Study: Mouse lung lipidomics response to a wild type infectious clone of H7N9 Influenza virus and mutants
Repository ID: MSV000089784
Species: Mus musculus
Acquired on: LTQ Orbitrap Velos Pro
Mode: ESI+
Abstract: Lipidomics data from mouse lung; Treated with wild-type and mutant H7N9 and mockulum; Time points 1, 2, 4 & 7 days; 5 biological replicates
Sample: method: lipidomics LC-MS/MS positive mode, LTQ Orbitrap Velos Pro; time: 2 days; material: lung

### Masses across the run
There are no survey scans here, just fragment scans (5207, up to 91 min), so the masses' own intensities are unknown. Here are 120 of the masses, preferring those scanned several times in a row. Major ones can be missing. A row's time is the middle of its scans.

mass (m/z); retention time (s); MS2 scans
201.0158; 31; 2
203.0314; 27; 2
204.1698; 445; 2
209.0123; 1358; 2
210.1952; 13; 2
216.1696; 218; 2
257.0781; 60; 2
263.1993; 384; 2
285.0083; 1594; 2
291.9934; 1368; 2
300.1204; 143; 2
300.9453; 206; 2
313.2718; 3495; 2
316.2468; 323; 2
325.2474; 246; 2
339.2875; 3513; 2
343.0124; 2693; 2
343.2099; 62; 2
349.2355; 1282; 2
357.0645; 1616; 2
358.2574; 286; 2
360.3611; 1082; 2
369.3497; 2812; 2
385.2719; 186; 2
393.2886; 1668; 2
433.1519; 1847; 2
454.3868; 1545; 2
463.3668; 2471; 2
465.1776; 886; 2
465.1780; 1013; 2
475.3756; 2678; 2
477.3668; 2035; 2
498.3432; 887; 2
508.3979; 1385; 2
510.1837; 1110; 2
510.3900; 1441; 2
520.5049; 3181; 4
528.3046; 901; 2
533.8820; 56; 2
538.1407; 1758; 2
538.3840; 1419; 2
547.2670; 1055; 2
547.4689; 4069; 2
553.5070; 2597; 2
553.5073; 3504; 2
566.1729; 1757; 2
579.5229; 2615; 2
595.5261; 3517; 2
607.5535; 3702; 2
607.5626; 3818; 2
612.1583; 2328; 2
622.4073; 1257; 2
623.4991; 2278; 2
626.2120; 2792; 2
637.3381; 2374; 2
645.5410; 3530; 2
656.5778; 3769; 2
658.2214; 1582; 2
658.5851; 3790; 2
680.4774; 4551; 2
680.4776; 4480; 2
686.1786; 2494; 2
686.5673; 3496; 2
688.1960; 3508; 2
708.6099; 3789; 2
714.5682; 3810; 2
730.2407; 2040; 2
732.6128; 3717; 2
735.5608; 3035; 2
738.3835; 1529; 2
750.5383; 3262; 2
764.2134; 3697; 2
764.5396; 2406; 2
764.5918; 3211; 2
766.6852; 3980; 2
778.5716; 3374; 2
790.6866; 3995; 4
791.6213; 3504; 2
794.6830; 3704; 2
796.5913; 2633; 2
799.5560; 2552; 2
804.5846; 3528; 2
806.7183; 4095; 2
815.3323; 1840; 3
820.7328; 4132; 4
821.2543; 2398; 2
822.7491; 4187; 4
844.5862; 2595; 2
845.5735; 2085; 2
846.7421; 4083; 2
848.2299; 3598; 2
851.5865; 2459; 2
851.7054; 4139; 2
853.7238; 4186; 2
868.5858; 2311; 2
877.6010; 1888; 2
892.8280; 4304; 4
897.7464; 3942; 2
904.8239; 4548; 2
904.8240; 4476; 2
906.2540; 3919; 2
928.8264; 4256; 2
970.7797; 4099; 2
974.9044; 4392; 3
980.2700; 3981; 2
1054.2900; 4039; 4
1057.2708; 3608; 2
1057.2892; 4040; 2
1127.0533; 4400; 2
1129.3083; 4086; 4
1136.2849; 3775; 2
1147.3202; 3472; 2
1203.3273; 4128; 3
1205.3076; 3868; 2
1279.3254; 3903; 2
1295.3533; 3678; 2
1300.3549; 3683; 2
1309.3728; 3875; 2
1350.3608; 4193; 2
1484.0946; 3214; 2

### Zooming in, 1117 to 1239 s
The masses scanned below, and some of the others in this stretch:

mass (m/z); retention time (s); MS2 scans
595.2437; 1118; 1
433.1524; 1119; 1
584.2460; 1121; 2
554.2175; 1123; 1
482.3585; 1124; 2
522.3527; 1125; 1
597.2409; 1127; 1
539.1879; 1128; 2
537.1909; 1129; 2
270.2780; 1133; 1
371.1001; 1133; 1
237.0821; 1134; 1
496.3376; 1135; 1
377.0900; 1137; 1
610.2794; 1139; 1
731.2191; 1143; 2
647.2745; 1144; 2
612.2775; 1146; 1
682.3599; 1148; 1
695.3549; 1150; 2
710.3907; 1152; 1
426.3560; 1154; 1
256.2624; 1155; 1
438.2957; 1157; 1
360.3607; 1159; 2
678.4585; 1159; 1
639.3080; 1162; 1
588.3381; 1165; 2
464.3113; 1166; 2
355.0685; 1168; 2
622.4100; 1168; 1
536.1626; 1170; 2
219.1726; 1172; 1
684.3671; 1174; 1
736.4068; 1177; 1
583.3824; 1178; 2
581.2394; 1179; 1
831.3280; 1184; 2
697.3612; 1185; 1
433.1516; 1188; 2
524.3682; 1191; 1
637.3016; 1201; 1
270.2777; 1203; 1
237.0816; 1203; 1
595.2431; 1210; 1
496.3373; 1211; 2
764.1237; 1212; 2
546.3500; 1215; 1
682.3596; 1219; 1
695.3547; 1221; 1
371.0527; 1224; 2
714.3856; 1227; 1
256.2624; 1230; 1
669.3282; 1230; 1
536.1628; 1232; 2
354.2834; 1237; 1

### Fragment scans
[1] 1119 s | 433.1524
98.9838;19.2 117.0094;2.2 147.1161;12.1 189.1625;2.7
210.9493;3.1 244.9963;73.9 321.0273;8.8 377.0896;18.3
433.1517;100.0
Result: Precursor loses C4H8 to 377.0896. Fragments with one fitting formula: 147.1161 C11H15+.

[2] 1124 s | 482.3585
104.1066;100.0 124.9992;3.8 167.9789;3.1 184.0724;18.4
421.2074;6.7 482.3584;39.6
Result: Fragments with one fitting formula: 104.1066 C5H14NO+. Candidate ion formulas, none certain: C24H53NO6P+ 0.32.

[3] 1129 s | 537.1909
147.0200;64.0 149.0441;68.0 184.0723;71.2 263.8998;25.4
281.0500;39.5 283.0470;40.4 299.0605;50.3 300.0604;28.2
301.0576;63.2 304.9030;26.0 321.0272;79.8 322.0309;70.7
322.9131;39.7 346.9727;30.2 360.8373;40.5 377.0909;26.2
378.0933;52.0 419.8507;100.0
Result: No annotation.

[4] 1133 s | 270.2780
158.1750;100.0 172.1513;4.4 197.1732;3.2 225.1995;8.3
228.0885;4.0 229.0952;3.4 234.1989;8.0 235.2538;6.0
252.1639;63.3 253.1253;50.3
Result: Best ion formula, uncertain: C17H36NO+. Much of the strong signal is not assigned to this ion.

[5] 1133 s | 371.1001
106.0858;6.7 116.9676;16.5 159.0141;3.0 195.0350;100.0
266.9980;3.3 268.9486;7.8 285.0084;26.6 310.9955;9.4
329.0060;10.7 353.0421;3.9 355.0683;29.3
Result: Likely siloxane background ion.

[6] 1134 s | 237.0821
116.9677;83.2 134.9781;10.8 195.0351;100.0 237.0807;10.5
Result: Likely inorganic or metal-containing ion.

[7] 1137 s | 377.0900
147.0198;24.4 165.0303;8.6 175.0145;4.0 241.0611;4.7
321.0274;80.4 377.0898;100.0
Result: Probably not a sample metabolite as such: calcium adduct ion, CaC17H21O7+.

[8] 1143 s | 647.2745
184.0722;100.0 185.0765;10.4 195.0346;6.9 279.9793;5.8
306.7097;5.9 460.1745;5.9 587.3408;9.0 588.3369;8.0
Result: Candidate ion formulas, none certain: C27H43N4O14+ 0.15.

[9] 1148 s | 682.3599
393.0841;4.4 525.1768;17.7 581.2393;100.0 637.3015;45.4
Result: Precursor loses C2H7N to 637.3015. Candidate ion formulas, none certain: C31H56NO15+ 0.47.

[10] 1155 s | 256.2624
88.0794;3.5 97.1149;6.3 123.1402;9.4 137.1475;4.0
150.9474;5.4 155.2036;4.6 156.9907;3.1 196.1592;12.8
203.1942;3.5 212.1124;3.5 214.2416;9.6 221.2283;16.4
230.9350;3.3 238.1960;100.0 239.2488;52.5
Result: Best ion formula, uncertain: C16H34NO+. Much of the strong signal is not assigned to this ion.

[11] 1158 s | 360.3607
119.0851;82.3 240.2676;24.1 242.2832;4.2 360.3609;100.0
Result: Tentatively (4-ethylphenyl)methyl-dimethyl-tetradecylazanium, CCCCCCCCCCCCCC[N+](C)(C)Cc1ccc(CC)cc1 or a related isomer (C25H46N, [M]+).
Annotated peaks: 119.0851 C9H11+; 240.2676 C16H34N+; 242.2832 C16H36N+; 360.3609 C25H46N+ (precursor)
Chance of each structure for C25H46N [M]+: (4-ethylphenyl)methyl-dimethyl-tetradecylazanium, CCCCCCCCCCCCCC[N+](C)(C)Cc1ccc(CC)cc1, p=0.37; none of these, p=0.63

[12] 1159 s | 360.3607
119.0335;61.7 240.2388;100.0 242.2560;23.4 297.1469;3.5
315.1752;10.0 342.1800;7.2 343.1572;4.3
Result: The ion is C25H46N+. This scan alone may not settle the call. Much of the strong signal is not assigned to this ion.

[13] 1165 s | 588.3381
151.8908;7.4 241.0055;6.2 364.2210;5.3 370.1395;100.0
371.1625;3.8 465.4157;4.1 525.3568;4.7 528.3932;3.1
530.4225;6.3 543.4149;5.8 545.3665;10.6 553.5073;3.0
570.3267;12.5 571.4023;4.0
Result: Likely CC(C)(C)c1cc(Cn2c(=O)[nH]c(=O)n(Cc3cc(C(C)(C)C)c(O)c(C(C)(C)C)c3)c2=O)cc(C(C)(C)C)c1O (C33H47N3O5, [M+Na]+). This scan alone may not settle the call.
Annotated peaks: 570.3267 C33H45N3NaO4+
Chance of each structure for C33H47N3O5 [M+Na]+: CC(C)(C)c1cc(Cn2c(=O)[nH]c(=O)n(Cc3cc(C(C)(C)C)c(O)c(C(C)(C)C)c3)c2=O)cc(C(C)(C)C)c1O, p=0.71; none of these, p=0.29

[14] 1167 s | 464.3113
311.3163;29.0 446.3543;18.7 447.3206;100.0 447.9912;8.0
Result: The ion is C23H47NO6P+. This scan alone may not settle the call. Much of the strong signal is not assigned to this ion.

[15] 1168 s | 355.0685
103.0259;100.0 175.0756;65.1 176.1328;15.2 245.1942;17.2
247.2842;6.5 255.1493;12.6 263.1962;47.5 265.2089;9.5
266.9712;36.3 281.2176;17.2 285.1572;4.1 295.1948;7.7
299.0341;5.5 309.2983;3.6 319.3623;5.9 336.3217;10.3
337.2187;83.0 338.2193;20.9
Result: Likely siloxane background ion. This scan alone may not settle the call.

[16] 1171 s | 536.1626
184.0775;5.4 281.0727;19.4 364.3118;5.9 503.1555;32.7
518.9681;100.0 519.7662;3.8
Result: Likely siloxane background ion. This scan alone may not settle the call.

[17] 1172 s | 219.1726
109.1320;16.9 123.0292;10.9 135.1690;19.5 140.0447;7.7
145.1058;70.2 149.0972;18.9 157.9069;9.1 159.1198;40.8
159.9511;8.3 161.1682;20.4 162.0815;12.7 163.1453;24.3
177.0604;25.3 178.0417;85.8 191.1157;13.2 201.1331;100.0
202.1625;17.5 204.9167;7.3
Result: Unassigned.

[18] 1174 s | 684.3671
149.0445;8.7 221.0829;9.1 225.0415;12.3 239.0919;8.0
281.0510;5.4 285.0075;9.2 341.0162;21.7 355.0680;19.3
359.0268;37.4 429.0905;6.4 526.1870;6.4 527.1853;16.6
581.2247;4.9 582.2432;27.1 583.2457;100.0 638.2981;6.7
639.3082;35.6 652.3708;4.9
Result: Likely siloxane background ion.

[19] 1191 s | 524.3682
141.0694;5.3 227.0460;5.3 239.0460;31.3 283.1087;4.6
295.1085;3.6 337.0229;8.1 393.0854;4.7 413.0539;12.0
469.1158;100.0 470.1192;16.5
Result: The ion is C26H55NO7P+. Much of the strong signal is not assigned to this ion.

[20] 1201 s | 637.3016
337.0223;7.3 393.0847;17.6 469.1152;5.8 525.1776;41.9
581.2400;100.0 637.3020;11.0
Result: Precursor loses C4H8 to 581.2400. Candidate ion formulas, none certain: C27H50NaO15+ 0.52. Top candidate: [M+Na]+ of C27H50O15. Assuming C27H50NaO15+: fragment formulas: 581.2400 C23H42NaO15+, 525.1776 C19H34NaO15+, 469.1152 C15H26NaO15+, 393.0847 C11H21O15+.

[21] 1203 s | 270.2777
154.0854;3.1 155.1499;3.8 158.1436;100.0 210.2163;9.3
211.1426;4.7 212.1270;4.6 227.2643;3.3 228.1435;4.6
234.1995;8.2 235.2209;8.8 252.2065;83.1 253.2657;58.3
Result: Best ion formula, uncertain: C17H36NO+. Much of the strong signal is not assigned to this ion.

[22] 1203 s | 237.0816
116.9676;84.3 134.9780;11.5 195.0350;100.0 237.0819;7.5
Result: Likely inorganic or metal-containing ion.

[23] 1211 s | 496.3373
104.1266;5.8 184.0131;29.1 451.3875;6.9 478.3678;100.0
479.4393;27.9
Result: The ion is C24H51NO7P+. This scan alone may not settle the call. Much of the strong signal is not assigned to this ion.

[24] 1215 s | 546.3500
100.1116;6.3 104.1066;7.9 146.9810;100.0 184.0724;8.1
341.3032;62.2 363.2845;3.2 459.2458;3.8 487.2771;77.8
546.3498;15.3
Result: [M+Na]+ of C26H54NO7P. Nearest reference: LPC 18:0; the fit is partial.
Annotated peaks: 100.1116 C6H14N+; 104.1066 C5H14NO+; 146.9810 C2H5NaO4P+; 341.3032 C21H41O3+; 487.2771 C23H45NaO7P+; 546.3498 C26H54NNaO7P+ (precursor)

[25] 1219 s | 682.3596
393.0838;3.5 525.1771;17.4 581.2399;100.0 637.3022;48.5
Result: Precursor loses C2H7N to 637.3022. Candidate ion formulas, none certain: C31H56NO15+ 0.72. Assuming C31H56NO15+: fragments: 637.3022 C29H49O15+, 581.2399 C25H41O15+, 525.1771 C21H33O15+.

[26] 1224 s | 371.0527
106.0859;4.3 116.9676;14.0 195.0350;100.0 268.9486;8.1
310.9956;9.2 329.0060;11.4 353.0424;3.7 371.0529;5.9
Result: Likely metal adduct ion. This scan alone may not settle the call.

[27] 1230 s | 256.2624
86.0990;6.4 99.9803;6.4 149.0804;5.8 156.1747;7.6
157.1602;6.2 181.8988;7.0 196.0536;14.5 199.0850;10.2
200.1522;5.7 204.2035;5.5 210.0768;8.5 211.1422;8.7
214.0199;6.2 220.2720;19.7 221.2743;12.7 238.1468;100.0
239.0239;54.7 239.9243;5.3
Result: Best ion formula, uncertain: C16H34NO+. Much of the strong signal is not assigned to this ion.

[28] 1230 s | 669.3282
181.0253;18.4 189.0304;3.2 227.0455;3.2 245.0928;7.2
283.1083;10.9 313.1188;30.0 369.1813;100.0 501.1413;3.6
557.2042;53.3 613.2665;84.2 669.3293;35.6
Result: Precursor loses C4H8 to 613.2665. Candidate ion formulas, none certain: C41H46N2NaO5+ 0.15.

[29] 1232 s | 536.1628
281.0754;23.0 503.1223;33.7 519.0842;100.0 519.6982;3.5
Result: Likely siloxane background ion. This scan alone may not settle the call.

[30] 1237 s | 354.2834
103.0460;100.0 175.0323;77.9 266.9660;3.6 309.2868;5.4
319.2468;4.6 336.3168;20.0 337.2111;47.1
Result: Likely siloxane background ion. This scan alone may not settle the call.

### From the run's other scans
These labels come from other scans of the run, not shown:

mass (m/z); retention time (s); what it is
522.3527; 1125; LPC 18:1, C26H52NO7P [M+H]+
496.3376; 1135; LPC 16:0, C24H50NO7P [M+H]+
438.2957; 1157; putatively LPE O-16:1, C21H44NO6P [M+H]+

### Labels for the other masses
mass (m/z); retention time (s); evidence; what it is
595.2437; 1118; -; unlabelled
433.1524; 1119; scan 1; unlabelled
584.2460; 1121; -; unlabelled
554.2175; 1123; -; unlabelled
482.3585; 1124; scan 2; unlabelled
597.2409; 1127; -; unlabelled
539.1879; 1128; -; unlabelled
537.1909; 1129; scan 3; unlabelled
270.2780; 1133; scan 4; tentatively C17H36NO+ (the spectrum may be mixed)
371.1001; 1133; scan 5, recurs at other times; probably a siloxane background ion (perhaps background, or a peak's tail)
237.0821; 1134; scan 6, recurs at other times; probably an inorganic or metal-containing ion (perhaps background, or a peak's tail)
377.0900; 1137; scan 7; probably a calcium adduct ion
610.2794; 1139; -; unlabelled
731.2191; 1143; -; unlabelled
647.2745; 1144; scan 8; unlabelled
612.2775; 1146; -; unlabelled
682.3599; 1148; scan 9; unlabelled
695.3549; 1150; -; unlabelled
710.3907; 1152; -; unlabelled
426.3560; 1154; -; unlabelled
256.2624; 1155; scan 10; tentatively C16H34NO+ (the spectrum may be mixed)
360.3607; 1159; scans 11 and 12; tentatively (4-ethylphenyl)methyl-dimethyl-tetradecylazanium or an isomer, C25H46N [M]+, usually a lab contaminant
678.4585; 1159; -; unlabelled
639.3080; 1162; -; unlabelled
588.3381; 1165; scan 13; likely CC(C)(C)c1cc(Cn2c(=O)[nH]c(=O)n(Cc3cc(C(C)(C)C)c(O)c(C(C)(C)C)c3)c2=O)cc(C(C)(C)C)c1O, C33H47N3O5 [M+Na]+, usually a lab contaminant
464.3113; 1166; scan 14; probably C23H47NO6P+ (the spectrum may be mixed)
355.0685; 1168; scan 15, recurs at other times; probably a siloxane background ion (perhaps background, or a peak's tail)
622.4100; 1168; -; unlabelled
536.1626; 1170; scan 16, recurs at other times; probably a siloxane background ion (perhaps background, or a peak's tail)
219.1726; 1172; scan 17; unlabelled
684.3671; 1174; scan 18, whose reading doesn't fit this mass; unlabelled
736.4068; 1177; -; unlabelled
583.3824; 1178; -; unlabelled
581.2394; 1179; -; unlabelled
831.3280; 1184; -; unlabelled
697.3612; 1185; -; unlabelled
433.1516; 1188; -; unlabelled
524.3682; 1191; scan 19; probably C26H55NO7P+ (the spectrum may be mixed)
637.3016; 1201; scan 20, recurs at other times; unlabelled (perhaps background, or a peak's tail)
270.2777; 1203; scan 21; tentatively C17H36NO+ (the spectrum may be mixed)
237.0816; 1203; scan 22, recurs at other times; probably an inorganic or metal-containing ion (perhaps background, or a peak's tail)
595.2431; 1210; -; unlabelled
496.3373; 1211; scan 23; probably C24H51NO7P+ (the spectrum may be mixed)
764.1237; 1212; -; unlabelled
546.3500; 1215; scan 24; tentatively LPC 18:0 or an isomer, C26H54NO7P [M+Na]+
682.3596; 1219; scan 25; unlabelled
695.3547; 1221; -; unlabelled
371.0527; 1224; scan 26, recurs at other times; probably a metal adduct ion (perhaps background, or a peak's tail)
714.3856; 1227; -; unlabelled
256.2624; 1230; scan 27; tentatively C16H34NO+ (the spectrum may be mixed)
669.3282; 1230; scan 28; unlabelled
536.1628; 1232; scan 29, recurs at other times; probably a siloxane background ion (perhaps background, or a peak's tail)
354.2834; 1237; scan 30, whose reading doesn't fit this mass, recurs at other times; unlabelled (perhaps background, or a peak's tail)